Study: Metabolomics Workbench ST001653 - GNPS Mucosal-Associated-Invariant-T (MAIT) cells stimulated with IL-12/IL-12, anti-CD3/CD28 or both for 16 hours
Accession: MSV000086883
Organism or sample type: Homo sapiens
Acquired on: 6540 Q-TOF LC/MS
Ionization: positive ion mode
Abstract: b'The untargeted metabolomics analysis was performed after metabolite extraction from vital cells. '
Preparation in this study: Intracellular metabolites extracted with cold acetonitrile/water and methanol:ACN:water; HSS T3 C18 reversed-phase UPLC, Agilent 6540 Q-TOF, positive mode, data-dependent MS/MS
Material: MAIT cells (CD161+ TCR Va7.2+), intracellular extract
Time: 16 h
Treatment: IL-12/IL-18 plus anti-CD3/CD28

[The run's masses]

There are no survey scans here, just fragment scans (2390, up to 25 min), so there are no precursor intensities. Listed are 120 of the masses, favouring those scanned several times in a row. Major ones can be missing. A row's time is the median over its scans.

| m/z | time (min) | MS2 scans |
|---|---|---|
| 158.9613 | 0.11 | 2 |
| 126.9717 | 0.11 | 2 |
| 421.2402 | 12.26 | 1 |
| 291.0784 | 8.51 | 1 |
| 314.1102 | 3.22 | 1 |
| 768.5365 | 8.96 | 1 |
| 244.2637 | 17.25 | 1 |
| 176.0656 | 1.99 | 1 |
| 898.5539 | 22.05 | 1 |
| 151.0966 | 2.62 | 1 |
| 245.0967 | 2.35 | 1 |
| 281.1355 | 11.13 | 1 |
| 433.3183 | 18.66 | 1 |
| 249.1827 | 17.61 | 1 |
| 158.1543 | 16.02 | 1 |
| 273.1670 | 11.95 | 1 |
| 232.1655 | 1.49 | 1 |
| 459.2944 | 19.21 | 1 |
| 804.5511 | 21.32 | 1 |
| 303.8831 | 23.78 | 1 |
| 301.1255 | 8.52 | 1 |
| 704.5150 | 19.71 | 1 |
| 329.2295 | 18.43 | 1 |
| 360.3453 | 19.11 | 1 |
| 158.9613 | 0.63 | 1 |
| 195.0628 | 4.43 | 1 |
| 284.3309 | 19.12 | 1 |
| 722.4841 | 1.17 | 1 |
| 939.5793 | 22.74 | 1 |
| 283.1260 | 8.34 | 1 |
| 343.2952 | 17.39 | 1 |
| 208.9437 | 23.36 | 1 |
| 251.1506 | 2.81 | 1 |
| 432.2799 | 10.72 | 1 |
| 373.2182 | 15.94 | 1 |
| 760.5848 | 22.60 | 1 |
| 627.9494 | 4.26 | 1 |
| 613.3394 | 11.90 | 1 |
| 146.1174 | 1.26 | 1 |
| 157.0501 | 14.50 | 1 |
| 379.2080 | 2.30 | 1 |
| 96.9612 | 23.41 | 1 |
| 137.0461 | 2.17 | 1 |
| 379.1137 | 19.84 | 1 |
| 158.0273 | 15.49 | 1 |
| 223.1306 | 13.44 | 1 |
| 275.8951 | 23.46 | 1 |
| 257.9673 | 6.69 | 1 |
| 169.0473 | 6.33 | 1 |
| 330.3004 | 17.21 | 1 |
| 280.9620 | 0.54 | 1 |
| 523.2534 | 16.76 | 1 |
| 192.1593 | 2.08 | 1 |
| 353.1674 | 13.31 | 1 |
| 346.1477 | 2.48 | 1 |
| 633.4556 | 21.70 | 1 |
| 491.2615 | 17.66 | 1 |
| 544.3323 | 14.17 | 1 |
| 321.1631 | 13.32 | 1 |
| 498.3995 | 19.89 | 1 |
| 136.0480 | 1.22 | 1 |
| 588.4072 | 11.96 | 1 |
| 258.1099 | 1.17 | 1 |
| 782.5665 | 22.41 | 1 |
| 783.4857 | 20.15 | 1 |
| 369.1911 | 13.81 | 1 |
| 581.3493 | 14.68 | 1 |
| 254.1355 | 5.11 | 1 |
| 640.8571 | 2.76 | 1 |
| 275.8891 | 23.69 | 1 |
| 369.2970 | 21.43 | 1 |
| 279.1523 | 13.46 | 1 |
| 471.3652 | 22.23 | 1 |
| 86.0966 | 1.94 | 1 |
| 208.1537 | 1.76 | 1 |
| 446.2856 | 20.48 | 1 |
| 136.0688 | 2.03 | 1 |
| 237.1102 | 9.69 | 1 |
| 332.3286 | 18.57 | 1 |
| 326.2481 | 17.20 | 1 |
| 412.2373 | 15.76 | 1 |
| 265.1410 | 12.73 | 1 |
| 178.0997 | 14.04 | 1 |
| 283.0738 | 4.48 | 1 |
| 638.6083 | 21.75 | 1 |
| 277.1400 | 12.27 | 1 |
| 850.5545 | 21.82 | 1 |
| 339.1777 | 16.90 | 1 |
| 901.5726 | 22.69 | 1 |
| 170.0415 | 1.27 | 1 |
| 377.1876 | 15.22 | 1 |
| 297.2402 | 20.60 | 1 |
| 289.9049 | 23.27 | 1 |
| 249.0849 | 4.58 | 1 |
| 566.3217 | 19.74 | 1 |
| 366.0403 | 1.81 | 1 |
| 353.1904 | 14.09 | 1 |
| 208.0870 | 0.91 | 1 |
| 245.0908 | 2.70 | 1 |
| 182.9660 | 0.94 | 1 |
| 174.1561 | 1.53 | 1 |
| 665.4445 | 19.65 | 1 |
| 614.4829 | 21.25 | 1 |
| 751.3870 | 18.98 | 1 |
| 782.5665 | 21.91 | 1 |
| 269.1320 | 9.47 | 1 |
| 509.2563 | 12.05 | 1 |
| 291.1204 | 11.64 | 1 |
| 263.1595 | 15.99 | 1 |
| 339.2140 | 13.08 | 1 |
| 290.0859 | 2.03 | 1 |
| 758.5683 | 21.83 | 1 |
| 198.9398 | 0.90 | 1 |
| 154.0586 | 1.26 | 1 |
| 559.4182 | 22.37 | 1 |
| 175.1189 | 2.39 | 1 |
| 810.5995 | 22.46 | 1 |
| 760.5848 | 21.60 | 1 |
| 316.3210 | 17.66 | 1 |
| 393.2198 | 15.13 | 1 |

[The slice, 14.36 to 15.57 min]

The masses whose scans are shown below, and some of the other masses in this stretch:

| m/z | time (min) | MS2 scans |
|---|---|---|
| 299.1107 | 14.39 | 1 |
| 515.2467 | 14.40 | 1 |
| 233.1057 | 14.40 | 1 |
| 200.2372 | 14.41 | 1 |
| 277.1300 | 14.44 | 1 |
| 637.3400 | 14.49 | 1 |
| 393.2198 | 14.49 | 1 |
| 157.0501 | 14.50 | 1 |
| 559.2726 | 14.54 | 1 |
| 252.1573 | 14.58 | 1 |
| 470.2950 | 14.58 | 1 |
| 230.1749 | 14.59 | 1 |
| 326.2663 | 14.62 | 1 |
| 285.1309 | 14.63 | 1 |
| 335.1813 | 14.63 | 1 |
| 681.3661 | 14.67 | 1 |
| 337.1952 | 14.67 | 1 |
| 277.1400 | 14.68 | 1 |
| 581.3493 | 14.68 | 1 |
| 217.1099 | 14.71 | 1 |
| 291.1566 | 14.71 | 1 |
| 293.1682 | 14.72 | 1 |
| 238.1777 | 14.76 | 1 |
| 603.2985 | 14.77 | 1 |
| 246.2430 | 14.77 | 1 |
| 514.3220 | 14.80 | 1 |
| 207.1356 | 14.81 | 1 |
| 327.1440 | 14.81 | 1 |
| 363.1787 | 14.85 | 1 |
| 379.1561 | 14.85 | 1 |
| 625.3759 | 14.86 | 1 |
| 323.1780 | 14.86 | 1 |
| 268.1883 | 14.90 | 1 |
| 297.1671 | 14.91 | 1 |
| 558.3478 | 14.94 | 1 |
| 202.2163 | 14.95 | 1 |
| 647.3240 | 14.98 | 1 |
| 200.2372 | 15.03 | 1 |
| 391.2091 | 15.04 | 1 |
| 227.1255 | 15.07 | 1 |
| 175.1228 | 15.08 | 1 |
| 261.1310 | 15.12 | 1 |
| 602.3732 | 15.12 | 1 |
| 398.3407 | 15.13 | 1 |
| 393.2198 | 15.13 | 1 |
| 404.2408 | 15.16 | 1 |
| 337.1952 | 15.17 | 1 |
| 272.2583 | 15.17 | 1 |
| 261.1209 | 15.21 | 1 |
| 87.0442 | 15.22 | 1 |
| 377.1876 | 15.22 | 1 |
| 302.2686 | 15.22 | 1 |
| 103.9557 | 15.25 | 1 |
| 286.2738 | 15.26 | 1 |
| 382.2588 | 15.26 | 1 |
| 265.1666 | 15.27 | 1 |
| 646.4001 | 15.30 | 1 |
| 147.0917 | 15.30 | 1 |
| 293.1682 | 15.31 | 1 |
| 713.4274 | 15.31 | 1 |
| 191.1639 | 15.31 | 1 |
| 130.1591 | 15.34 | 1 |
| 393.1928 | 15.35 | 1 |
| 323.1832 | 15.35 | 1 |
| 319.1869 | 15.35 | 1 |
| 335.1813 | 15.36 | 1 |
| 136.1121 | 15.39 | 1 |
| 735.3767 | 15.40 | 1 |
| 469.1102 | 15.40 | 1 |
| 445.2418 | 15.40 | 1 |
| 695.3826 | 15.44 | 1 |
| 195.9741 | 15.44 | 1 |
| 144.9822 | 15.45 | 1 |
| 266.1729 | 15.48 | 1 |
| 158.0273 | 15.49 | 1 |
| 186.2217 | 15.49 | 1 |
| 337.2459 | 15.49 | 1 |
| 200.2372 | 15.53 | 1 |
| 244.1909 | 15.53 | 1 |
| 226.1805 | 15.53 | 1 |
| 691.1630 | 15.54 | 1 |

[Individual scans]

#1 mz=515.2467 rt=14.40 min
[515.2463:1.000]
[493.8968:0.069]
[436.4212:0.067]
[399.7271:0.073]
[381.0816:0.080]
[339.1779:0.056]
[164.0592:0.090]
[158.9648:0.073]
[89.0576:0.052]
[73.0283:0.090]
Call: Small ions: 73.0283 C3H5O2+.

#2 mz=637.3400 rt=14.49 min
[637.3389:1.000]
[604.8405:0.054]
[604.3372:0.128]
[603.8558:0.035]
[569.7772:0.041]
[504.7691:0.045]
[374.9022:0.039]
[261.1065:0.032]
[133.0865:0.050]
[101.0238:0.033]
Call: Small ions: 133.0865 C6H13O3+, 101.0238 C4H5O3+. Possible markers: 133.0865 (polyethylene glycol unit).

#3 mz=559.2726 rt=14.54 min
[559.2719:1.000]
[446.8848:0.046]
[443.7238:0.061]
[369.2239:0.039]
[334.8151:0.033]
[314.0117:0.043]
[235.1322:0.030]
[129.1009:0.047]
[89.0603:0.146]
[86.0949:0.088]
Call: Small ions: 89.0603 C4H9O2+. Possible markers: 89.0603 (polyethylene glycol unit).

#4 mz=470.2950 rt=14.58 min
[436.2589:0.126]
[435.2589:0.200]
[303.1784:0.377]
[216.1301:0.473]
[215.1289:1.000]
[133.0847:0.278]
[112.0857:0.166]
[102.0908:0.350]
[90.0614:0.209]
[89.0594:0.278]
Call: Neutral losses: H2O + NH3 to 435.2589. Small ions: 89.0594 C4H9O2+. Possible markers: 89.0594 (polyethylene glycol unit).

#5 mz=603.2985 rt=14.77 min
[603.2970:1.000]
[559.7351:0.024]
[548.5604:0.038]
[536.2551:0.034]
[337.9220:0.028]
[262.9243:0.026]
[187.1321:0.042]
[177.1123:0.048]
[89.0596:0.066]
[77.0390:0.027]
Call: Small ions: 89.0596 C4H9O2+, 77.0390 C6H5+. Possible markers: 89.0596 (polyethylene glycol unit).

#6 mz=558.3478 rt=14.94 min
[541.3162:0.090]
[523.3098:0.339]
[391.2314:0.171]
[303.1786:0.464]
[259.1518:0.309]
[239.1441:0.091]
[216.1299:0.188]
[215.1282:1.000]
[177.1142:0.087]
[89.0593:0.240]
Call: Neutral losses: H2O + NH3 to 523.3098. Small ions: 89.0593 C4H9O2+. Possible markers: 89.0593 (polyethylene glycol unit).

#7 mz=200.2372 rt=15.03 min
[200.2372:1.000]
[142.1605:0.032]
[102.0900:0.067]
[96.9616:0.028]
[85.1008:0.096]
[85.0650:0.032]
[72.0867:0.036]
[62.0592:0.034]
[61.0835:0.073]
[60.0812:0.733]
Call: Ion C13H30N+, likely [M]+ of C13H30N; structure open. Class: Organonitrogen compounds.
Assigned peaks: 200.2372 = C13H30N+ (precursor); 85.1008 = C6H13+; 60.0812 = C3H10N+
Structure candidates for C13H30N [M]+, most likely first: decyltrimethylammonium ion, CCCCCCCCCC[N+](C)(C)C (0.46); other (0.54)

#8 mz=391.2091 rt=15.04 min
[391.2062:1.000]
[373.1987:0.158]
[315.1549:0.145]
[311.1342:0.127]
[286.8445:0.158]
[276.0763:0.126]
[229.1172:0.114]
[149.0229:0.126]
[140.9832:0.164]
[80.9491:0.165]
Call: Neutral losses: H2O to 373.1987.

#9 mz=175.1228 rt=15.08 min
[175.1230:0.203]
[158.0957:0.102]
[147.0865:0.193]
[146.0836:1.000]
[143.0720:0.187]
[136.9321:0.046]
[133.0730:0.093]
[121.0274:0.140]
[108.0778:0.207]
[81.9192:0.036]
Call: Ion C11H15N2+, likely [M+H]+ of C11H14N2; structure open.
Assigned peaks: 175.1230 = C11H15N2+ (precursor); 158.0957 = C11H12N+ (NH3 lost); 146.0836 = C9H10N2+•; 143.0720 = C10H9N+•

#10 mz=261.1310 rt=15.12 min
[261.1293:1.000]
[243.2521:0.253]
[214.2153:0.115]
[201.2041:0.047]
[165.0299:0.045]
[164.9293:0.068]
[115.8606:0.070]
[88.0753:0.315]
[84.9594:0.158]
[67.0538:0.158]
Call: Small ions: 88.0753 C4H10NO+, 67.0538 C5H7+.

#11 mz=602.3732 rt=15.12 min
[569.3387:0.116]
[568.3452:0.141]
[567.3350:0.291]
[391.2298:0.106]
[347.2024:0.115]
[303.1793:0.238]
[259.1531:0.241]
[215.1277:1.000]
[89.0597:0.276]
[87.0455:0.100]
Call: Ion C27H56NO13+, likely [M+NH4]+ of C27H52O13; structure open.
Assigned peaks: 567.3350 = C27H51O12+ (H2O + NH3 lost); 303.1793 = C15H27O6+; 259.1531 = C13H23O5+; 215.1277 = C11H19O4+; 89.0597 = C4H9O2+
Structure candidates for C27H52O13 [M+NH4]+, most likely first: O=C(O)CCCCCCCC(=O)OCCOCCOCCOCCOCCOCCOCCOCCOCCO (in silico) (0.15); O=C(CCCCCCCC(=O)OCCOCCOCCOCCOCCO)OCCOCCOCCOCCO (in silico) (0.07); other (0.78)

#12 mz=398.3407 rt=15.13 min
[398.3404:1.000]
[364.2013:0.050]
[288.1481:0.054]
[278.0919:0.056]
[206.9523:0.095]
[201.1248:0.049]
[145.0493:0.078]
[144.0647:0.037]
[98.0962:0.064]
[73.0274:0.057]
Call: Small ions: 144.0647 C6H10NO3+, 98.0962 C6H12N+.

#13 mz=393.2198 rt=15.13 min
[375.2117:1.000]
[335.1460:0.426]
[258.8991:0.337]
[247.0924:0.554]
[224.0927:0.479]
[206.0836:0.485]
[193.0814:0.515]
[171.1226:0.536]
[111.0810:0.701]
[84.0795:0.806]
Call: Small ions: 111.0810 C7H11O+.

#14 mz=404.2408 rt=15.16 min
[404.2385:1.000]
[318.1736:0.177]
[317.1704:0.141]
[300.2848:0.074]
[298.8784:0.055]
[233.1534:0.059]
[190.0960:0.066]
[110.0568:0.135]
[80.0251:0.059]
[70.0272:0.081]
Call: Tentative composition C21H35NNaO5+. Another ion of the same compound would help confirm this.

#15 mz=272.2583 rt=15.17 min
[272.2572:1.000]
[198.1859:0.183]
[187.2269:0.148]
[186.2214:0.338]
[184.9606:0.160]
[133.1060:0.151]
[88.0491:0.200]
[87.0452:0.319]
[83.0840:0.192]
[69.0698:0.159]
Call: Composition C16H34NO2+; not identified further.

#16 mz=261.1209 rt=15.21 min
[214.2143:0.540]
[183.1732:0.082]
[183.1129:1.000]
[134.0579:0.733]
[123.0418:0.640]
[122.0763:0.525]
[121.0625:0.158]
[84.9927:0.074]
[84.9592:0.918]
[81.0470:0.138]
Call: Ion C12H18N2NaO3+, likely [M+Na]+ of C12H18N2O3; structure open.
Assigned peaks: 183.1129 = C9H15N2O2+ (C3H3NaO lost); 134.0579 = C6H9NNaO+; 123.0418 = C5H8NaO2+; 121.0625 = C6H10NaO+; 84.9927 = C3HO3+

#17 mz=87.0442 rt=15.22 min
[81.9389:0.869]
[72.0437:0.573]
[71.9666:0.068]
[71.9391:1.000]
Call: Ion C4H7O2+, likely [M+H]+ of C4H6O2; structure open. Much of the strong signal is not assigned to this ion.

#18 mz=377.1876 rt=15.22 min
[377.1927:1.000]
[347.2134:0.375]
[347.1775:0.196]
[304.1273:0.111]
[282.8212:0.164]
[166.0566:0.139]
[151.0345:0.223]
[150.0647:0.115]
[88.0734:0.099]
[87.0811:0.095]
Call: Neutral losses: CH2O to 347.1775. Small ions: 87.0811 C5H11O+.

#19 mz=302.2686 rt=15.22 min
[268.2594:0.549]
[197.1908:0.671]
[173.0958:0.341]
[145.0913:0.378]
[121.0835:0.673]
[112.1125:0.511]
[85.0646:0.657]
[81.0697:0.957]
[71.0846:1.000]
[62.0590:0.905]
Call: Ion C17H36NO3+, likely [M+H]+ of C17H35NO3; structure open.
Assigned peaks: 197.1908 = C13H25O+; 112.1125 = C7H14N+; 85.0646 = C5H9O+; 81.0697 = C6H9+; 71.0846 = C5H11+
Structure candidates, most likely first: CCCCCCCCCCCCC(O)CC(=O)NCCO as [M+H]+ (in silico) (0.05); 2-tetradecyloxirane-2-carboxylic acid, CCCCCCCCCCCCCCC1(C(=O)O)CO1 as [M+NH4]+ (0.05); other (0.90)

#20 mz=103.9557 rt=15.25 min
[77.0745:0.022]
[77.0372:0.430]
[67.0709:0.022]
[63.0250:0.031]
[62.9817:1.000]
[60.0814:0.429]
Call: Reads as inorganic or metal-containing ion.

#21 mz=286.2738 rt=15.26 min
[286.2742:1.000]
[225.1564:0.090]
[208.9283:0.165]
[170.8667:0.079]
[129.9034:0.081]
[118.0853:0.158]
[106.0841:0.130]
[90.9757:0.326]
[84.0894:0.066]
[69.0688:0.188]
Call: Tentative composition C17H36NO2+.

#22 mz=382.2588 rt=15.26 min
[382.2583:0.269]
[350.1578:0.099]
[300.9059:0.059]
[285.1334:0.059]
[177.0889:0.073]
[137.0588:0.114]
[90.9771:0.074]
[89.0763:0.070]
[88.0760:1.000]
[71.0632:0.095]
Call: Tentative composition C21H36NO5+.
Assigned peaks: 382.2583 = C21H36NO5+ (precursor); 137.0588 = C8H9O2+; 88.0760 = C4H10NO+

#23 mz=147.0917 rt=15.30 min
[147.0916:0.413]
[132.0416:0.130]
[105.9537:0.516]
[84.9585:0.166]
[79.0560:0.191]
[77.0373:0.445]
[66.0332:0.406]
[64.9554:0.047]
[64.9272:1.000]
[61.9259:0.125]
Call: Tentative composition C9H11N2+. This scan alone may not settle the call. Much of the strong signal is not assigned to this ion.

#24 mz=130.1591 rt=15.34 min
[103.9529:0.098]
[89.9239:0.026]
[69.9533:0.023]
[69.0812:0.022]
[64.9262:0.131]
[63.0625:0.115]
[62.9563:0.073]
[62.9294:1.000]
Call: Tentative composition C8H20N+. Much of the strong signal is not assigned to this ion.

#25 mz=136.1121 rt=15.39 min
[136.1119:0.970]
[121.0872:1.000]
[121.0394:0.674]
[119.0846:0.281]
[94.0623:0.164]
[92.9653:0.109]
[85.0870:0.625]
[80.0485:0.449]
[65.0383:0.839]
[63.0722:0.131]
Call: Composition C9H14N+; not identified further.

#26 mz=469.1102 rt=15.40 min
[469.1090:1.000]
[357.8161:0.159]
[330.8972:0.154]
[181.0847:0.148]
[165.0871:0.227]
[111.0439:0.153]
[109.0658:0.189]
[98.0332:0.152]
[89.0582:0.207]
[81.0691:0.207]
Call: Tentative composition C22H22NaO10+. This scan alone may not settle the call.

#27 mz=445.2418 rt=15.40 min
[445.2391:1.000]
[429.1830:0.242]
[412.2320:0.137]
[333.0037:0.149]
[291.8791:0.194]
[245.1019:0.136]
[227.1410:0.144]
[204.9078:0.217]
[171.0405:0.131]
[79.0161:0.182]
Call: Unknown.

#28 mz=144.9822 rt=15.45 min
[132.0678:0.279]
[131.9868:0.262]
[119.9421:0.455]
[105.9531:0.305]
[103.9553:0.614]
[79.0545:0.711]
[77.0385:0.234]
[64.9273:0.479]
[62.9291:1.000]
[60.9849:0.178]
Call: Reads as inorganic or metal-containing ion.

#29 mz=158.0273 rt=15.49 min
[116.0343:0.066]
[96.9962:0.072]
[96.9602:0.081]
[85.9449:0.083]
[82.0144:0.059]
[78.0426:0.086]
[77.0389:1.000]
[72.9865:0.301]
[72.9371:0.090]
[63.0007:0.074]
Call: Composition C6H8NO2S+; not identified further. This scan alone may not settle the call.
Assigned peaks: 77.0389 = C6H5+ (H3NO2S lost)

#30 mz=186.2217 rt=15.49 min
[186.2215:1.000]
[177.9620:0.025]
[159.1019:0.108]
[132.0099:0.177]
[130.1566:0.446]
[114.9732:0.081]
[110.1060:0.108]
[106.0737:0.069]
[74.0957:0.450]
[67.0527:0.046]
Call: Composition C12H28N+; not identified further.

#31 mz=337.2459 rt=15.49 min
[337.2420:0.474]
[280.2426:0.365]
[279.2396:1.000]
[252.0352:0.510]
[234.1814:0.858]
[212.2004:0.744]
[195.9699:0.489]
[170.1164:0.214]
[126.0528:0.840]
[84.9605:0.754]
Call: No annotation.

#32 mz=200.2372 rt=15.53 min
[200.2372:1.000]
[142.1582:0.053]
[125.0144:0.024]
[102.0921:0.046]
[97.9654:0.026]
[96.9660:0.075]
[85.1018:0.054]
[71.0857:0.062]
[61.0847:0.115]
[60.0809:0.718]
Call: Ion C13H30N+, likely [M]+ of C13H30N; structure open. Class: Organonitrogen compounds.
Assigned peaks: 200.2372 = C13H30N+ (precursor); 142.1582 = C9H20N+ (C4H10 lost); 85.1018 = C6H13+; 71.0857 = C5H11+; 60.0809 = C3H10N+
Structure candidates for C13H30N [M]+, most likely first: decyltrimethylammonium ion, CCCCCCCCCC[N+](C)(C)C (0.46); other (0.54)

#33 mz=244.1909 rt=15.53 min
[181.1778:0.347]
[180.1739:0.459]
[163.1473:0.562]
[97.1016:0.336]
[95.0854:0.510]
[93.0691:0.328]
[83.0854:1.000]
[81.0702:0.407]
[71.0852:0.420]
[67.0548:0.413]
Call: Ion C13H26NO3+, likely [M+H]+ of C13H25NO3; structure open.
Assigned peaks: 180.1739 = C12H22N+ (CH2O2 + H2O lost); 163.1473 = C12H19+; 97.1016 = C7H13+; 95.0854 = C7H11+; 93.0691 = C7H9+; 83.0854 = C6H11+; 81.0702 = C6H9+; 71.0852 = C5H11+; 67.0548 = C5H7+

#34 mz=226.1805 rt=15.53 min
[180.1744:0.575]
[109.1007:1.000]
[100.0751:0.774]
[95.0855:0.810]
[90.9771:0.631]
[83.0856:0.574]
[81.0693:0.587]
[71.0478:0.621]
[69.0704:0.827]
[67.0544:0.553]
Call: Composition C13H24NO2+; not identified further.
Assigned peaks: 180.1744 = C12H22N+ (CH2O2 lost); 109.1007 = C8H13+; 95.0855 = C7H11+; 83.0856 = C6H11+; 81.0693 = C6H9+; 69.0704 = C5H9+; 67.0544 = C5H7+

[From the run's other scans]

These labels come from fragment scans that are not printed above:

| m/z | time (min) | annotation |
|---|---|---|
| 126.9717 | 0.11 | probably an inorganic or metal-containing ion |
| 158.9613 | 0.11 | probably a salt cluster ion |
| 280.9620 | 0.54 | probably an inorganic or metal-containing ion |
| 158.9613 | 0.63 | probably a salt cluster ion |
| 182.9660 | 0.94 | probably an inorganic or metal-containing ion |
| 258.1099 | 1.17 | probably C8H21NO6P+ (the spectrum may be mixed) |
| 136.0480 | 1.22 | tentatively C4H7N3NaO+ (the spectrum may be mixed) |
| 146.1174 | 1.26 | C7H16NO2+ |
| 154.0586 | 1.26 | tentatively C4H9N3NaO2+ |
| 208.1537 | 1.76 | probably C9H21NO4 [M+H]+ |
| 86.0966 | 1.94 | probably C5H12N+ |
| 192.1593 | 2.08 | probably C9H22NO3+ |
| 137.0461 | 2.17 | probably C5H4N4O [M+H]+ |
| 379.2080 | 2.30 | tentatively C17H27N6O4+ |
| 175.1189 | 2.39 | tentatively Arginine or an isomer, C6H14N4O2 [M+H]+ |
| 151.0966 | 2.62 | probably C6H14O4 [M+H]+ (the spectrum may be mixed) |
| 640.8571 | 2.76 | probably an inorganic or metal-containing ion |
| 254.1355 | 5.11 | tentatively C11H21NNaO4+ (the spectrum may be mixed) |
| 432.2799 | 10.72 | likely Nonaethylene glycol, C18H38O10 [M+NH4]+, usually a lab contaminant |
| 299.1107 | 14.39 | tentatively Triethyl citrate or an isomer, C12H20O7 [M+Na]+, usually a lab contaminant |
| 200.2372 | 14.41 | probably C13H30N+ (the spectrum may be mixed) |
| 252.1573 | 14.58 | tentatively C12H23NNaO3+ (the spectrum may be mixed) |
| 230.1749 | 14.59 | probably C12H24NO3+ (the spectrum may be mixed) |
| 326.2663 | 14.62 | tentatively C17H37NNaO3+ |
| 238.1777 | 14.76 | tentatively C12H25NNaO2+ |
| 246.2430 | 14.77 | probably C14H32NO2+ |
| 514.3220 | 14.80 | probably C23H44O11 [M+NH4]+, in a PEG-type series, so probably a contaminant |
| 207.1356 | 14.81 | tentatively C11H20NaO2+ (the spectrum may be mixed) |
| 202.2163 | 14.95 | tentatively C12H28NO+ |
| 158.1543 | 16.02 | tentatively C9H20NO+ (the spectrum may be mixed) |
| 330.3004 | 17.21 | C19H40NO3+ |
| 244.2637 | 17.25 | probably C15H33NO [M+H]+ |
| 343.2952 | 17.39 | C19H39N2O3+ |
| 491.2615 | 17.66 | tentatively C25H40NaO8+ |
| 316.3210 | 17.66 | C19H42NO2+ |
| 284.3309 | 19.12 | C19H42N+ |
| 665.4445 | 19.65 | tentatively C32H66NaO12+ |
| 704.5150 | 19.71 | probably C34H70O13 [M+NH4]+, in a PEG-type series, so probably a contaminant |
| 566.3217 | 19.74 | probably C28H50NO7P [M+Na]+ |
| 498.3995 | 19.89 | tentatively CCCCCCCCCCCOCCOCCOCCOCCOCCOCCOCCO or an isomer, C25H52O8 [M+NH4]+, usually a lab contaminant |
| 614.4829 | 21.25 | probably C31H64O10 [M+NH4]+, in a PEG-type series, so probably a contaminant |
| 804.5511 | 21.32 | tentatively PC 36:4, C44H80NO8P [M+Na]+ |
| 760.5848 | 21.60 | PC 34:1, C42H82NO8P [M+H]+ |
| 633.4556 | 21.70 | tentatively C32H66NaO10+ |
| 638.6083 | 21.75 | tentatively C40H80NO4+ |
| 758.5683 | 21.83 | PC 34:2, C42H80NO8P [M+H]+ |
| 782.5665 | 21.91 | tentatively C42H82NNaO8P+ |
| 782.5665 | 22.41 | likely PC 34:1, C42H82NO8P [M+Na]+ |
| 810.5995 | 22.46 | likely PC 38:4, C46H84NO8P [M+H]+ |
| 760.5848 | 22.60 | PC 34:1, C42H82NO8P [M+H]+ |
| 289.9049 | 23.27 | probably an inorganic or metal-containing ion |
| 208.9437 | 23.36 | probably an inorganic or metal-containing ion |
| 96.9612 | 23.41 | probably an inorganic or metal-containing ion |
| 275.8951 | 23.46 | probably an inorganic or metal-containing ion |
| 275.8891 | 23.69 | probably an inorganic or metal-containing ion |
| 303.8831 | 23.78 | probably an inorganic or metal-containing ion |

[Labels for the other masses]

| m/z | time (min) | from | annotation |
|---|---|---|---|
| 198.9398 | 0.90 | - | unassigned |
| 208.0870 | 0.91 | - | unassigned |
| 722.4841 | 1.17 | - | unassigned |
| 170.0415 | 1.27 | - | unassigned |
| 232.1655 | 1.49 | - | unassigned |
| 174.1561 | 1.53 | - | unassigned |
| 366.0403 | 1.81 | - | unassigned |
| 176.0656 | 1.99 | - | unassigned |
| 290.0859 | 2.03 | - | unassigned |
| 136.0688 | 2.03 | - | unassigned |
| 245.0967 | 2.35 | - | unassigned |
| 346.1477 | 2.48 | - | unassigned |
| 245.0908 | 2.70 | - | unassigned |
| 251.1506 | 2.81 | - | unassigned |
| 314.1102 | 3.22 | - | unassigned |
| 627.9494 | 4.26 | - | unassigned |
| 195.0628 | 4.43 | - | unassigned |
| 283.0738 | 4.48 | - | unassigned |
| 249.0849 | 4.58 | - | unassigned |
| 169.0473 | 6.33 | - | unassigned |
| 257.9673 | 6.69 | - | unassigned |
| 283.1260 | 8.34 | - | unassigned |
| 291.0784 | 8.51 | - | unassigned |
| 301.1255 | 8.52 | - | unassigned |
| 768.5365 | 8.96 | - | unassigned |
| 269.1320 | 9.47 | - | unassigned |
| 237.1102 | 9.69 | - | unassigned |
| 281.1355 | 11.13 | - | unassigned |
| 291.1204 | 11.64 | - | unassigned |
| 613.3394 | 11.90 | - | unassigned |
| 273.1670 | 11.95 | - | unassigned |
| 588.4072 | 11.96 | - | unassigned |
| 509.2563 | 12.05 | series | probably an ethoxylated polymer, one of a series with steps of C2H4O |
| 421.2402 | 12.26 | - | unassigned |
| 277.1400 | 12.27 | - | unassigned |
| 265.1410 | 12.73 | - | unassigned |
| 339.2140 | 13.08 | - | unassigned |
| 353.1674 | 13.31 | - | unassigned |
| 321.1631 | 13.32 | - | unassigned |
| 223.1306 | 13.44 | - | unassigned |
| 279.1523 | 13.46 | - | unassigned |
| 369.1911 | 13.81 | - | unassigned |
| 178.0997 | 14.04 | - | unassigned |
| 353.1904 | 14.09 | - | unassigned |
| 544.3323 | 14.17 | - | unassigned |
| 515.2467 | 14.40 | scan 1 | unassigned |
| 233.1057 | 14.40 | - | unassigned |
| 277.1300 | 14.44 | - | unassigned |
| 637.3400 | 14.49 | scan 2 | unassigned |
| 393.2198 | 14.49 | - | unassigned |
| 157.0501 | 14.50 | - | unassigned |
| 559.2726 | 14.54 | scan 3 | unassigned |
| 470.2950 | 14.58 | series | probably an ethoxylated polymer, one of a series with steps of C2H4O |
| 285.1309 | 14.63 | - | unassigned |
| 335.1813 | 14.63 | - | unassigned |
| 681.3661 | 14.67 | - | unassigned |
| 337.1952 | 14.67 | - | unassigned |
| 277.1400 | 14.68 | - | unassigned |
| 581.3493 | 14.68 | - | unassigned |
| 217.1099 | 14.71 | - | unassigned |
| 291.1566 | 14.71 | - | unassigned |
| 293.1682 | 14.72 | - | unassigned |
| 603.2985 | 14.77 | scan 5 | unassigned |
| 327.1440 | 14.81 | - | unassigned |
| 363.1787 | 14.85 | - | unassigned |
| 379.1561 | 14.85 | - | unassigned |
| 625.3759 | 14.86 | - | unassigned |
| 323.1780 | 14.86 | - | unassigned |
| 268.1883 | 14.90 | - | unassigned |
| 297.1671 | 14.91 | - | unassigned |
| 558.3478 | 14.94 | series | probably an ethoxylated polymer, one of a series with steps of C2H4O |
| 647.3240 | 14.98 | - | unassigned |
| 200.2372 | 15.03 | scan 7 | probably C13H30N [M]+ |
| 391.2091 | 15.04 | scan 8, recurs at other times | unassigned (perhaps background, or a peak's tail) |
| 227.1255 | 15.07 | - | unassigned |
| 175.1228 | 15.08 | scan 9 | probably C11H14N2 [M+H]+ |
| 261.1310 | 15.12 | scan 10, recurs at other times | unassigned (perhaps background, or a peak's tail) |
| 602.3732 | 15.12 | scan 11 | probably C27H52O13 [M+NH4]+, in a PEG-type series, so probably a contaminant |
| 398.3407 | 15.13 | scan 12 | unassigned |
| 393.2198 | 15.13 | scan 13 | unassigned |
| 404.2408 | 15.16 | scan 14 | tentatively C21H35NNaO5+ |
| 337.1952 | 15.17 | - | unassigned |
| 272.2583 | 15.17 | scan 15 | probably C16H34NO2+ |
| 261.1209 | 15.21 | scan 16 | probably C12H18N2O3 [M+Na]+ |
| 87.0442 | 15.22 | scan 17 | probably C4H6O2 [M+H]+ (the spectrum may be mixed) |
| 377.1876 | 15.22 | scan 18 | unassigned |
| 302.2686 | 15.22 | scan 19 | probably C17H35NO3 [M+H]+ |
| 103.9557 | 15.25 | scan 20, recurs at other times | probably an inorganic or metal-containing ion (perhaps background, or a peak's tail) |
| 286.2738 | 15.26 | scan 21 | tentatively C17H36NO2+ |
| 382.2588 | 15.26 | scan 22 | tentatively C21H36NO5+ |
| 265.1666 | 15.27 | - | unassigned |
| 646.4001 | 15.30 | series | probably an ethoxylated polymer, one of a series with steps of C2H4O |
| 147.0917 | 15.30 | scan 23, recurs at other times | tentatively C9H11N2+ (the spectrum may be mixed) (perhaps background, or a peak's tail) |
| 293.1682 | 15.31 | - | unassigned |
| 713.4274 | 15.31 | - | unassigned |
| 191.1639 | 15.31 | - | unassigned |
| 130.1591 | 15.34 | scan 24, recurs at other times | tentatively C8H20N+ (the spectrum may be mixed) (perhaps background, or a peak's tail) |
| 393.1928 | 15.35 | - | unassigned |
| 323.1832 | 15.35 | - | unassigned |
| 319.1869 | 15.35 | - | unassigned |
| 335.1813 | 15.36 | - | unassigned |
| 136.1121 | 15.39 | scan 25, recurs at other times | probably C9H14N+ (perhaps background, or a peak's tail) |
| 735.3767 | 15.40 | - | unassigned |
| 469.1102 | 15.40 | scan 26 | tentatively C22H22NaO10+ |
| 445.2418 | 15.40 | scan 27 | unassigned |
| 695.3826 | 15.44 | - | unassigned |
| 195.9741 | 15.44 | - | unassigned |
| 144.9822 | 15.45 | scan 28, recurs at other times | probably an inorganic or metal-containing ion (perhaps background, or a peak's tail) |
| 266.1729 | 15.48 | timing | probably [M+Na]+ of the molecule that gives 244.1909 (C13H25NO3) |
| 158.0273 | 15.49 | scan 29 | probably C6H8NO2S+ |
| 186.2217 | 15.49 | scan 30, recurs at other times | probably C12H28N+ (perhaps background, or a peak's tail) |
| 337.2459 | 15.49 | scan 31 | unassigned |
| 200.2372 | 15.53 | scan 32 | probably C13H30N [M]+ |
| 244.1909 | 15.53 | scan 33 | probably C13H25NO3 [M+H]+ |
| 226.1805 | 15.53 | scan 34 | C13H24NO2+ |
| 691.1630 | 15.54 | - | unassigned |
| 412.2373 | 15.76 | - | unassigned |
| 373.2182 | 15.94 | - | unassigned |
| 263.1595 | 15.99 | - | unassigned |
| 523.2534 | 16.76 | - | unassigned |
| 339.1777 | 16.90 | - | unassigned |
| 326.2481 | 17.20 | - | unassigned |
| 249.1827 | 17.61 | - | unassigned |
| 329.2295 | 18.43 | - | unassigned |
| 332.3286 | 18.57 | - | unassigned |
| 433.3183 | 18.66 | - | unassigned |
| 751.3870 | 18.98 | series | probably an ethoxylated polymer, one of a series with steps of C2H4O |
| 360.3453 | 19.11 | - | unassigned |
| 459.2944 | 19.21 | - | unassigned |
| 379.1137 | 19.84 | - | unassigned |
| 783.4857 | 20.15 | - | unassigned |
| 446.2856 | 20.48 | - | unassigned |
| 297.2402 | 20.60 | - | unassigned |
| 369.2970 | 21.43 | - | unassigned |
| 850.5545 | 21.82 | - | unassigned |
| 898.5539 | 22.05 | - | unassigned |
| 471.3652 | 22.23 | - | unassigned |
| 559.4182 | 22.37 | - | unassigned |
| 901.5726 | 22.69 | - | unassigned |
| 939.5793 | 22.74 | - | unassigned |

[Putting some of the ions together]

- At 15.53 min, 2 masses probably come from one molecule, C13H25NO3: 244.1909 [M+H]+ and 266.1729 [M+Na]+.